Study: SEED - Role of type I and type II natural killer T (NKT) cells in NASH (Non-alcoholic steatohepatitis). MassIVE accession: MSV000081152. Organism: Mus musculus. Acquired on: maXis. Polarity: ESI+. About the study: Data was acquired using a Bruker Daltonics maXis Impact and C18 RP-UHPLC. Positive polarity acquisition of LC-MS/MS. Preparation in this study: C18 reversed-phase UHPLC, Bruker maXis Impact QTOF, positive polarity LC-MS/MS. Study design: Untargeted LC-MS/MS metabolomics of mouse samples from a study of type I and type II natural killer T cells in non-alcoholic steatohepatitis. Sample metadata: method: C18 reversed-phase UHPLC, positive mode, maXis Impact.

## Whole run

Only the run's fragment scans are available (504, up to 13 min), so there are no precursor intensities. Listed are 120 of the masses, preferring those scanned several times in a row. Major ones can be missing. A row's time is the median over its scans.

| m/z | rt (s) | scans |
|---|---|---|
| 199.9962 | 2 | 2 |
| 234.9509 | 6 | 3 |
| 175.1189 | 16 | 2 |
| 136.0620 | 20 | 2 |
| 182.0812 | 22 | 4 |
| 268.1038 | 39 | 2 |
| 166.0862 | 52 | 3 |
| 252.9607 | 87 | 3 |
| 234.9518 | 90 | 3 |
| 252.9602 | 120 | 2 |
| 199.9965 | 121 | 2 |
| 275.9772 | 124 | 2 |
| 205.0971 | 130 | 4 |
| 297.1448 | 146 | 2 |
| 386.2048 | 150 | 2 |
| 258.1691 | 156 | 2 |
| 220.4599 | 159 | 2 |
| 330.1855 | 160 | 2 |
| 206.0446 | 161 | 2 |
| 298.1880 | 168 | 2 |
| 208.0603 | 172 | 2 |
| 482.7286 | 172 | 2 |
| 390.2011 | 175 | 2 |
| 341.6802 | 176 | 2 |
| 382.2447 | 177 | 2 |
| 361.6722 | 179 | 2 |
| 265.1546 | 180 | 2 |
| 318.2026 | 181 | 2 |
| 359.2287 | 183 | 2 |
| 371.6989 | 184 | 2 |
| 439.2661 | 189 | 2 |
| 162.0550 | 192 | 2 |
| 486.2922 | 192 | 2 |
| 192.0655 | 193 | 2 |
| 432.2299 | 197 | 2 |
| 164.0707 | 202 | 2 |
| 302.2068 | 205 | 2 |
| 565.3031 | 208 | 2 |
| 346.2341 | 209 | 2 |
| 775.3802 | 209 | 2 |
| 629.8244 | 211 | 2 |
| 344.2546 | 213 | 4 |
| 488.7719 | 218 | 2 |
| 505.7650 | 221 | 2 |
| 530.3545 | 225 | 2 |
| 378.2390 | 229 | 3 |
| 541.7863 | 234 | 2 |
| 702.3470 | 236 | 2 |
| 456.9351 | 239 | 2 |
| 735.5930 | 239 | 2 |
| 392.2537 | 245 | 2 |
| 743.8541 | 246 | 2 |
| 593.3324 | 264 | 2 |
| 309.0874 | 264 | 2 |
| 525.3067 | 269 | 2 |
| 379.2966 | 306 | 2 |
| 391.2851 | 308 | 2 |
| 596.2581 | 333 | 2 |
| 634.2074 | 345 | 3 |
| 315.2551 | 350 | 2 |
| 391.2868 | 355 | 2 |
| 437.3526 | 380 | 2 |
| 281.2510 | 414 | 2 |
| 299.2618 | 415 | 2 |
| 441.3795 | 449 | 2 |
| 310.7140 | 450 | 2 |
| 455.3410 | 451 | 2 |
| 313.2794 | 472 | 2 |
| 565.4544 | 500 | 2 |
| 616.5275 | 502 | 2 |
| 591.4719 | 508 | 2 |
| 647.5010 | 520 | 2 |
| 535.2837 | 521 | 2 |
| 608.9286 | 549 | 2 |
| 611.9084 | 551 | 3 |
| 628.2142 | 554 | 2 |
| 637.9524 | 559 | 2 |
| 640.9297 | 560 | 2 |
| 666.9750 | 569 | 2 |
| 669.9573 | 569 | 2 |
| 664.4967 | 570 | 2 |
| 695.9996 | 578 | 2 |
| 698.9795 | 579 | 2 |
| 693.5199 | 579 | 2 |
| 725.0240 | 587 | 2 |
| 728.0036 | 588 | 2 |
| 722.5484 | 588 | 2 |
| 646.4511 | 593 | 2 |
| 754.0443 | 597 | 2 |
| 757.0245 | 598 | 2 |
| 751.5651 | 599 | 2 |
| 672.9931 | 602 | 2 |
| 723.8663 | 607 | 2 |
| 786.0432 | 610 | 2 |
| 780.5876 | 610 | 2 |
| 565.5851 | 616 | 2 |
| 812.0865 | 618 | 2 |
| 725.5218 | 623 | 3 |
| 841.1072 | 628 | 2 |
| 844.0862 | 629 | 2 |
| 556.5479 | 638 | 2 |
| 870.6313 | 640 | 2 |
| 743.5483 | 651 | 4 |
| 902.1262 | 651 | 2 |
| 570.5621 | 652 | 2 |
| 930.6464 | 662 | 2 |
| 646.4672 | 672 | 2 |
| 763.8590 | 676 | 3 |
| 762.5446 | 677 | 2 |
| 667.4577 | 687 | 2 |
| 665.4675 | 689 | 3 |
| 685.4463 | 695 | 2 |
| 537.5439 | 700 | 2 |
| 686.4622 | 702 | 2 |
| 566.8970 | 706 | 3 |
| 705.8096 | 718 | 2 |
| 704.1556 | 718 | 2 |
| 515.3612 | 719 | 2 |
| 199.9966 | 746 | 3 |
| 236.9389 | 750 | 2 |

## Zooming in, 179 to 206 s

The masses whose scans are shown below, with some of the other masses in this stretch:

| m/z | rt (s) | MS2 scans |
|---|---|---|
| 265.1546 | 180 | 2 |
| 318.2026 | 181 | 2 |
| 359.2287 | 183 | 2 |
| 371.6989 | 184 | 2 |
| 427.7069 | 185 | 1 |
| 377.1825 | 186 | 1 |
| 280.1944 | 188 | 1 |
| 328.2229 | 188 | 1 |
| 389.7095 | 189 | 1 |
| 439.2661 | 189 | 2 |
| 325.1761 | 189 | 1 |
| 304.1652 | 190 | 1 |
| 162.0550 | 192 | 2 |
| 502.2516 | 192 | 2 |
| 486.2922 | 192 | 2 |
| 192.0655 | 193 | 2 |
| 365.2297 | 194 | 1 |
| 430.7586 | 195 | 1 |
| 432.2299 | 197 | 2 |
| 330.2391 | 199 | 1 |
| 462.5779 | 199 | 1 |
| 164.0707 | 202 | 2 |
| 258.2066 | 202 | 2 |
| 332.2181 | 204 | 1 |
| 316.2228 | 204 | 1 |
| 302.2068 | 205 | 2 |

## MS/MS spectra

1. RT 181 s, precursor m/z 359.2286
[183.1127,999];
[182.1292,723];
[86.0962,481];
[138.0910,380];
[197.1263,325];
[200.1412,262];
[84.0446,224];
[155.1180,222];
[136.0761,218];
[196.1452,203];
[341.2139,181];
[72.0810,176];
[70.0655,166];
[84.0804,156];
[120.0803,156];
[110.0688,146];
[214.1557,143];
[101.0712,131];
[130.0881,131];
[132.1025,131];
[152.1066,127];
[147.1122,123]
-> Tentatively Gln-Val-Leu, CC(C)CC(NC(=O)C(NC(=O)C(N)CCC(N)=O)C(C)C)C(=O)O or a related isomer (C16H30N4O5, [M+H]+).
Peaks:
70.0655 C4H8N+
72.0810 C4H10N+
84.0446 C4H6NO+
84.0804 C5H10N+
86.0962 C5H12N+
101.0712 C4H9N2O+
120.0803 C8H10N+
132.1025 C6H14NO2+
136.0761 C8H10NO+
138.0910 C8H12NO+
147.1122 C6H15N2O2+
152.1066 C9H14NO+
155.1180 C8H15N2O+
182.1292 C9H16N3O+
183.1127 C9H15N2O2+
214.1557 C10H20N3O2+
Ranked candidates for C16H30N4O5 [M+H]+:
Gln-Val-Leu, CC(C)CC(NC(=O)C(NC(=O)C(N)CCC(N)=O)C(C)C)C(=O)O: 0.37
Gln-Val-Ile, CCC(C)C(NC(=O)C(NC(=O)C(N)CCC(N)=O)C(C)C)C(=O)O: 0.11
something else: 0.52

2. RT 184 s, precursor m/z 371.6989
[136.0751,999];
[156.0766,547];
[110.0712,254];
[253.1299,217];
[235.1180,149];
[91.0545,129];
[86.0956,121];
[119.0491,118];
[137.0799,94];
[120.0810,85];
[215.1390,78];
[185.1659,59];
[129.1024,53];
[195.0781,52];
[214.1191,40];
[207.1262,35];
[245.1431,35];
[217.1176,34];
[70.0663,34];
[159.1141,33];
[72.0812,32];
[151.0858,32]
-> Low-mass fragments fit 156.0766 C6H10N3O2+, 129.1024 C6H13N2O+, 120.0810 C8H10N+, 110.0712 C5H8N3+, 91.0545 C7H7+. Possible markers: 110.0712 (histidine immonium). No confident formula. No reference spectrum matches.

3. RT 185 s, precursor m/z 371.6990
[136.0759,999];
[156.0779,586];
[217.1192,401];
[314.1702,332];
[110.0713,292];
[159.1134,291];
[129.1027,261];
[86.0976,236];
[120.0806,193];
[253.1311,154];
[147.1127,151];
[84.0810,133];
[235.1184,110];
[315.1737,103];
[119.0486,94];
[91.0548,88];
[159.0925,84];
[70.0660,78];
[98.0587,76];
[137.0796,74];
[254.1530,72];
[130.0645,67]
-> Low-mass fragments fit 147.1127 C6H15N2O2+, 136.0759 C8H10NO+, 130.0645 C9H8N+, 129.1027 C6H13N2O+, 120.0806 C8H10N+, 110.0713 C5H8N3+, 91.0548 C7H7+, 84.0810 C5H10N+. Possible markers: 136.0759 (tyrosine immonium), 120.0806 (phenylalanine immonium), 110.0713 (histidine immonium). No confident formula. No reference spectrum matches.

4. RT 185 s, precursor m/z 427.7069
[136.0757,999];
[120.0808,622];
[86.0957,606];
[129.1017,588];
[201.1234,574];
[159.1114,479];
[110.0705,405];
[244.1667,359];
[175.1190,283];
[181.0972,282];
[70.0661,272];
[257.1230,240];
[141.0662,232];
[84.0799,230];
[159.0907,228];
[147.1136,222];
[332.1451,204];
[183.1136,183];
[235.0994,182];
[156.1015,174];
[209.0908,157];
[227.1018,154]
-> Low-mass fragments fit 136.0757 C8H10NO+, 120.0808 C8H10N+, 110.0705 C5H8N3+, 86.0957 C5H12N+. Possible markers: 136.0757 (tyrosine immonium), 120.0808 (phenylalanine immonium), 110.0705 (histidine immonium). No confident formula. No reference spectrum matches.

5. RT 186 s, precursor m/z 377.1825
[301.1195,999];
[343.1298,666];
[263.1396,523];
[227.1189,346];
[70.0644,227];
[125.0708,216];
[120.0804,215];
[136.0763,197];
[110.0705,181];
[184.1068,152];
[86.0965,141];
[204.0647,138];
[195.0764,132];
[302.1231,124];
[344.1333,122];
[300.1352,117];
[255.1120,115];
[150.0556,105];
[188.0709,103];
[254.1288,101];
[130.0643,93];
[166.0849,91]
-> Best ion formula, uncertain: C18H25N4O5+.

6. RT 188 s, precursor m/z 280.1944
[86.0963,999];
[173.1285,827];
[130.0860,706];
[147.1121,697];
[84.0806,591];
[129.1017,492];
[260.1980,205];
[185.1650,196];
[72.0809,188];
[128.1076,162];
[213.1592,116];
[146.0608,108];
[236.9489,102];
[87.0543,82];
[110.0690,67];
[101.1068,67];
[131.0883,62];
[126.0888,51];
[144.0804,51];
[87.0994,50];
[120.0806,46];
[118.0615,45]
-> Low-mass fragments fit 86.0963 C5H12N+, 72.0809 C4H10N+. Possible markers: 86.0963 (leucine or isoleucine immonium). No confident formula. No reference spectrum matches.

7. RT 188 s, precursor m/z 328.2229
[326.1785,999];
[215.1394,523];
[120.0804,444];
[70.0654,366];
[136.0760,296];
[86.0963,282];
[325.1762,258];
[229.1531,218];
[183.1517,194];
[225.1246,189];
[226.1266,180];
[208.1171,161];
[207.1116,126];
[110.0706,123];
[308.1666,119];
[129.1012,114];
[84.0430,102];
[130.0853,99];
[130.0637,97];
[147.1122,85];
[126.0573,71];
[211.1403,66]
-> Composition C16H30N3O4+; not identified further. A better scan would help confirm this.

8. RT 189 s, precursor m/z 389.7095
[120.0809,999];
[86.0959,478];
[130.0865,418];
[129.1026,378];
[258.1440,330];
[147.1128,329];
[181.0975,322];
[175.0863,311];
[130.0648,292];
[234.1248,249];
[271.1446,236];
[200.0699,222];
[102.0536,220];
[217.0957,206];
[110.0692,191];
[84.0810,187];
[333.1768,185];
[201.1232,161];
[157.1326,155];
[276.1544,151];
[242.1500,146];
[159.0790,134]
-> Low-mass fragments fit 147.1128 C6H15N2O2+, 130.0865 C6H12NO2+, 130.0648 C9H8N+, 129.1026 C6H13N2O+, 120.0809 C8H10N+, 86.0959 C5H12N+, 84.0810 C5H10N+. Possible markers: 130.0648 (indole methylene), 120.0809 (phenylalanine immonium), 86.0959 (leucine or isoleucine immonium). No confident formula. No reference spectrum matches.

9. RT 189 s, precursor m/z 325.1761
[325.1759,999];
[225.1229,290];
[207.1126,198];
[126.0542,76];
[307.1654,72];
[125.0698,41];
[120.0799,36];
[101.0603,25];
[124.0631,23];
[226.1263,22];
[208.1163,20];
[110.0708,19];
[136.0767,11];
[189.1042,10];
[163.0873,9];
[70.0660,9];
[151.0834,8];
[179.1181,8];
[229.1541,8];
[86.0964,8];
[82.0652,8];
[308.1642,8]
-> Best ion formula, uncertain: C16H25N2O5+. A better scan would help confirm this.
Peaks:
101.0603 C5H9O2+
120.0799 C8H10N+
126.0542 C6H8NO2+
207.1126 C11H15N2O2+
225.1229 C11H17N2O3+
307.1654 C16H23N2O4+
325.1759 precursor

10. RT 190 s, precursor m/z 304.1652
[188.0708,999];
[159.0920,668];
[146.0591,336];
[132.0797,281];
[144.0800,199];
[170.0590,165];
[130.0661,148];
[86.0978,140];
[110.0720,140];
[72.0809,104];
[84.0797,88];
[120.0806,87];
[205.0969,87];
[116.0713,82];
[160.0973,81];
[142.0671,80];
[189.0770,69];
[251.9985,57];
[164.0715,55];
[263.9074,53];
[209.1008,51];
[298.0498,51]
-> Tentatively Val-trp, CC(C)C(N)C(=O)NC(Cc1c[nH]c2ccccc12)C(=O)O or a related isomer (C16H21N3O3, [M+H]+). Class: Carboxylic acids and derivatives. A better scan would help confirm this.
Peaks:
72.0809 C4H10N+
84.0797 C5H10N+
110.0720 C5H8N3+
116.0713 C5H10NO2+
120.0806 C8H10N+
132.0797 C9H10N+
144.0800 C10H10N+
146.0591 C9H8NO+
159.0920 C10H11N2+
170.0590 C11H8NO+
188.0708 C11H10NO2+
205.0969 C11H13N2O2+
Ranked candidates for C16H21N3O3 [M+H]+:
Val-trp, CC(C)C(N)C(=O)NC(Cc1c[nH]c2ccccc12)C(=O)O: 0.25
2-(2-aminopentanoylamino)-3-(1H-indol-3-yl)propanoic acid, CCCC(N)C(=O)NC(Cc1c[nH]c2ccccc12)C(=O)O: 0.04
tryptophylvaline, CC(C)C(NC(=O)C(N)Cc1c[nH]c2ccccc12)C(=O)O: 0.03
something else: 0.68

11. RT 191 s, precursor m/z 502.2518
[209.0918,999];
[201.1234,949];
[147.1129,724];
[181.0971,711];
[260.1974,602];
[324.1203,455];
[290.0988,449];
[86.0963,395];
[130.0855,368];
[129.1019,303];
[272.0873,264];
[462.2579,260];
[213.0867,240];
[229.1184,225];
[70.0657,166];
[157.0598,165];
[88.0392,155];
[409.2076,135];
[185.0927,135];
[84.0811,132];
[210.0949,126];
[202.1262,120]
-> Best ion formula, uncertain: C21H36N5O9+. This spectrum alone may not be enough to confirm it.
Peaks:
70.0657 C4H8N+
84.0811 C5H10N+
86.0963 C5H12N+
88.0392 C3H6NO2+
129.1019 C6H13N2O+
130.0855 C6H12NO2+
147.1129 C6H15N2O2+
157.0598 C6H9N2O3+
181.0971 C9H13N2O2+
185.0927 C8H13N2O3+
201.1234 C9H17N2O3+
209.0918 C10H13N2O3+
213.0867 C9H13N2O4+
229.1184 C10H17N2O4+
260.1974 C12H26N3O3+
272.0873 C10H14N3O6+
290.0988 C10H16N3O7+
409.2076 C19H29N4O6+

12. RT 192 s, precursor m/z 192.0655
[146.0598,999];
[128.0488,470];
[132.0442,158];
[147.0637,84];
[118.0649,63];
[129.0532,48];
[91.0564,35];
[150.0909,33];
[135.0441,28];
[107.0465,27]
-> [M+H]+ of C10H9NO3, probably (2-oxo-2,3-dihydro-1H-indol-3-yl)acetic acid, O=C(O)CC1C(O)=Nc2ccccc21.
Peaks:
118.0649 C8H8N+
128.0488 C9H6N+
132.0442 C8H6NO+ from *C1C(O)=Nc2ccccc21
146.0598 C9H8NO+
Ranked candidates for C10H9NO3 [M+H]+:
(2-oxo-2,3-dihydro-1H-indol-3-yl)acetic acid, O=C(O)CC1C(O)=Nc2ccccc21: 0.88
something else: 0.12

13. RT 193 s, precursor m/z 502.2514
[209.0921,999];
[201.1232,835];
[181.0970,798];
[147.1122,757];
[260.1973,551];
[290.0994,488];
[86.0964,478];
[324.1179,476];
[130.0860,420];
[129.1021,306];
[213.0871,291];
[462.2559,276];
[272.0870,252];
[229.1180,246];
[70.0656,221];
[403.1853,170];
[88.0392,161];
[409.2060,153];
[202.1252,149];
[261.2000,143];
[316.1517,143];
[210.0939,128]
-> Best ion formula, uncertain: C21H36N5O9+. This spectrum alone may not be enough to confirm it.
Peaks:
70.0656 C4H8N+
86.0964 C5H12N+
88.0392 C3H6NO2+
129.1021 C6H13N2O+
130.0860 C6H12NO2+
147.1122 C6H15N2O2+
181.0970 C9H13N2O2+
201.1232 C9H17N2O3+
209.0921 C10H13N2O3+
213.0871 C9H13N2O4+
229.1180 C10H17N2O4+
260.1973 C12H26N3O3+
272.0870 C10H14N3O6+
316.1517 C15H24O7+•
324.1179 C14H18N3O6+
403.1853 C19H25N5O5+•
409.2060 C19H29N4O6+

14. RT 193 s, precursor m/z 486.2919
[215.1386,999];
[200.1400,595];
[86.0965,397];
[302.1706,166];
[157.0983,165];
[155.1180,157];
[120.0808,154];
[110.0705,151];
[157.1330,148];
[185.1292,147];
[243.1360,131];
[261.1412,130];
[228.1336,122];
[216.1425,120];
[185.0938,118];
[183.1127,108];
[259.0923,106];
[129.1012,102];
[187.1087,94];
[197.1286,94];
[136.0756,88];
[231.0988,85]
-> C22H40N5O7+; most likely C22H39N5O7 as [M+H]+. No structure assigned. Class: Polypeptides.
Peaks:
86.0965 C5H12N+
110.0705 C5H8N3+
120.0808 C8H10N+
136.0756 C8H10NO+
155.1180 C8H15N2O+
157.1330 C8H17N2O+
183.1127 C9H15N2O2+
185.0938 C11H11N3+•
185.1292 C9H17N2O2+
197.1286 C10H17N2O2+
200.1400 C9H18N3O2+
215.1386 C10H19N2O3+
228.1336 C10H18N3O3+
243.1360 C14H17N3O+•
259.0923 C10H15N2O6+
302.1706 C13H24N3O5+

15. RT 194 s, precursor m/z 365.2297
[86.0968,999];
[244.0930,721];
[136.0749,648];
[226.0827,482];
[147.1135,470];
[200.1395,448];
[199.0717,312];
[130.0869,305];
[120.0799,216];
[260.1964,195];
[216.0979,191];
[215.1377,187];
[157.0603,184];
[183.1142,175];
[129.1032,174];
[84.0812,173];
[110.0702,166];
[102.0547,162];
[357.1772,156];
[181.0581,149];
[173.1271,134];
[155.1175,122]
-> Low-mass fragments fit 157.0603 C6H9N2O3+, 102.0547 C4H8NO2+, 86.0968 C5H12N+, 84.0812 C5H10N+. Possible markers: 86.0968 (leucine or isoleucine immonium), 84.0812 (lysine or pipecolate immonium). No confident formula. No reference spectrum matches.

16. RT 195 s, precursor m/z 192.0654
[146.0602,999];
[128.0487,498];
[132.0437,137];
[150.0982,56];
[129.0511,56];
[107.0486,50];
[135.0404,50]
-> [M+H]+ of C10H9NO3, probably (2-oxo-2,3-dihydro-1H-indol-3-yl)acetic acid, O=C(O)CC1C(O)=Nc2ccccc21. Class: Indoles and derivatives.
Peaks:
107.0486 C7H7O+
128.0487 C9H6N+
132.0437 C8H6NO+ from *C1C(O)=Nc2ccccc21
146.0602 C9H8NO+
Ranked candidates for C10H9NO3 [M+H]+:
(2-oxo-2,3-dihydro-1H-indol-3-yl)acetic acid, O=C(O)CC1C(O)=Nc2ccccc21: 0.87
something else: 0.13

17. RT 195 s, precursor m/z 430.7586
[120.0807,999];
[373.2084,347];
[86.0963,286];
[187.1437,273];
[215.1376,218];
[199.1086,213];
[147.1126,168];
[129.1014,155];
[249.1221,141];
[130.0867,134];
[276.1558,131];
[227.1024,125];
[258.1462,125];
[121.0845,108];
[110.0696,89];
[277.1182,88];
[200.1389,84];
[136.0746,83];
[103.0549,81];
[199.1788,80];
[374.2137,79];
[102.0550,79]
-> Low-mass fragments fit 147.1126 C6H15N2O2+, 130.0867 C6H12NO2+, 120.0807 C8H10N+, 103.0549 C8H7+, 102.0550 C4H8NO2+, 86.0963 C5H12N+. Possible markers: 120.0807 (phenylalanine immonium), 86.0963 (leucine or isoleucine immonium). No confident formula. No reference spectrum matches.

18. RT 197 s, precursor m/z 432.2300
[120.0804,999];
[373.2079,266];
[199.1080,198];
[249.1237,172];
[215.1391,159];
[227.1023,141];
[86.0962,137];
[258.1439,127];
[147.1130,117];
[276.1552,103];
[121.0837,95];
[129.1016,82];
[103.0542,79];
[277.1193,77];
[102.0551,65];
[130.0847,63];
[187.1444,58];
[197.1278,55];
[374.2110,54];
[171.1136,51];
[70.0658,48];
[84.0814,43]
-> Low-mass fragments fit 147.1130 C6H15N2O2+, 120.0804 C8H10N+, 103.0542 C8H7+, 102.0551 C4H8NO2+, 86.0962 C5H12N+. Possible markers: 120.0804 (phenylalanine immonium). No confident formula. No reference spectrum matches.

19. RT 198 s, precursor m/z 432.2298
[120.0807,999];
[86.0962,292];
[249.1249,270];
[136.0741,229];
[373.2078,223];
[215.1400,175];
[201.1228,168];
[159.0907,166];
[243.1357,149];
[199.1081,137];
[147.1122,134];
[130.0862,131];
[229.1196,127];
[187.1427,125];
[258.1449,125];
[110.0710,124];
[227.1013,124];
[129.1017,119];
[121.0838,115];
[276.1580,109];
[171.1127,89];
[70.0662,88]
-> Low-mass fragments fit 171.1127 C8H15N2O2+, 147.1122 C6H15N2O2+, 130.0862 C6H12NO2+, 120.0807 C8H10N+, 110.0710 C5H8N3+, 86.0962 C5H12N+. Possible markers: 120.0807 (phenylalanine immonium), 86.0962 (leucine or isoleucine immonium). No confident formula. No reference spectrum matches.

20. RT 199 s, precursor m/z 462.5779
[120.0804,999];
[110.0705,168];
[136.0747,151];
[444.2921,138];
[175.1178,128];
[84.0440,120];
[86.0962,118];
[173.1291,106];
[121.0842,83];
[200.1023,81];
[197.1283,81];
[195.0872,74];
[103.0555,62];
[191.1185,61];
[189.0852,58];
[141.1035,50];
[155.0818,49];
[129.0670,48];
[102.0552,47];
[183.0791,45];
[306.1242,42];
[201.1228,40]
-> Low-mass fragments fit 120.0804 C8H10N+, 110.0705 C5H8N3+, 86.0962 C5H12N+, 84.0440 C4H6NO+. Possible markers: 120.0804 (phenylalanine immonium), 110.0705 (histidine immonium). No confident formula. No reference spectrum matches.

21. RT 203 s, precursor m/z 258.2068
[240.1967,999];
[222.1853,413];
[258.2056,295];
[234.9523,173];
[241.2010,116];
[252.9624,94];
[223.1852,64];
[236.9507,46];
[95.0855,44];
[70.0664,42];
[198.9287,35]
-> C14H28NO3+; most likely C14H27NO3 as [M+H]+. No structure assigned. A better scan would help confirm this.
Peaks:
95.0855 C7H11+
222.1853 C14H24NO+
240.1967 C14H26NO2+
258.2056 precursor

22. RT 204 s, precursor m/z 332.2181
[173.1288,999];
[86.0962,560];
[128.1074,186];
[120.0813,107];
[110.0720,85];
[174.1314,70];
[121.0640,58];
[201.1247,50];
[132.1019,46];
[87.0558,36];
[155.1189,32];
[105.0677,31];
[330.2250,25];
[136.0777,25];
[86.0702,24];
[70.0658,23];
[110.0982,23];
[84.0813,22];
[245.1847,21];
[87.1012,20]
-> C15H30N3O5+; most likely C15H29N3O5 as [M+H]+. No structure assigned. Class: Carboxylic acids and derivatives.
Peaks:
86.0962 C5H12N+
110.0720 C5H8N3+
120.0813 C8H10N+
121.0640 C8H9O+
128.1074 C7H14NO+
132.1019 C6H14NO2+
173.1288 C8H17N2O2+
Ranked candidates for C15H29N3O5 [M+H]+:
Ser-Ile-Ile, CCC(C)C(NC(=O)C(NC(=O)C(N)CO)C(C)CC)C(=O)O: 0.16
Ser-Ile-Leu, CCC(C)C(NC(=O)C(N)CO)C(=O)NC(CC(C)C)C(=O)O: 0.10
Ser-Leu-Leu, CC(C)CC(NC(=O)C(CC(C)C)NC(=O)C(N)CO)C(=O)O: 0.04
Ser-Leu-Ile, CCC(C)C(NC(=O)C(CC(C)C)NC(=O)C(N)CO)C(=O)O: 0.04
something else: 0.66

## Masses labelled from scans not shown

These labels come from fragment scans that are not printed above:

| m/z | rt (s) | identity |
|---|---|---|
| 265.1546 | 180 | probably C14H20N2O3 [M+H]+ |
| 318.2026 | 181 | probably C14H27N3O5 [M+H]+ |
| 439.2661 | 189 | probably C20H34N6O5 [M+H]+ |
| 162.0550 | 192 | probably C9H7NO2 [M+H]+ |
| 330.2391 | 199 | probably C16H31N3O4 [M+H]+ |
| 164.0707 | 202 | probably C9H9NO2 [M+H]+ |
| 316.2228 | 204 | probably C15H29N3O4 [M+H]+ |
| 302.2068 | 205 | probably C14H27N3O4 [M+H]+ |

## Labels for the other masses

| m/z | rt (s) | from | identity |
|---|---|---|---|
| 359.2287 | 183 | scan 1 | tentatively Gln-Val-Leu or an isomer, C16H30N4O5 [M+H]+ |
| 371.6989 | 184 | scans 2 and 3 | no label |
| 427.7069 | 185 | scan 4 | no label |
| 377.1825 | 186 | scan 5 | tentatively C18H25N4O5+ |
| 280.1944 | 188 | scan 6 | no label |
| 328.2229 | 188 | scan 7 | probably C16H30N3O4+ |
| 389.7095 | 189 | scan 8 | no label |
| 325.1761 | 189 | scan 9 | tentatively C16H25N2O5+ |
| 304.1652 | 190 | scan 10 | tentatively Val-trp or an isomer, C16H21N3O3 [M+H]+ |
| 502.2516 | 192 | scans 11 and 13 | tentatively C21H36N5O9+ |
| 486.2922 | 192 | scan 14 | probably C22H39N5O7 [M+H]+ |
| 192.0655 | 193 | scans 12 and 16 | likely (2-oxo-2,3-dihydro-1H-indol-3-yl)acetic acid, C10H9NO3 [M+H]+ |
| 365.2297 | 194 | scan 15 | no label |
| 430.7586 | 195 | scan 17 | no label |
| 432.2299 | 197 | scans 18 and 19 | no label |
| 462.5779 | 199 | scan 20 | no label |
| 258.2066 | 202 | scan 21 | probably C14H27NO3 [M+H]+ |
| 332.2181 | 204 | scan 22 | probably C15H29N3O5 [M+H]+ |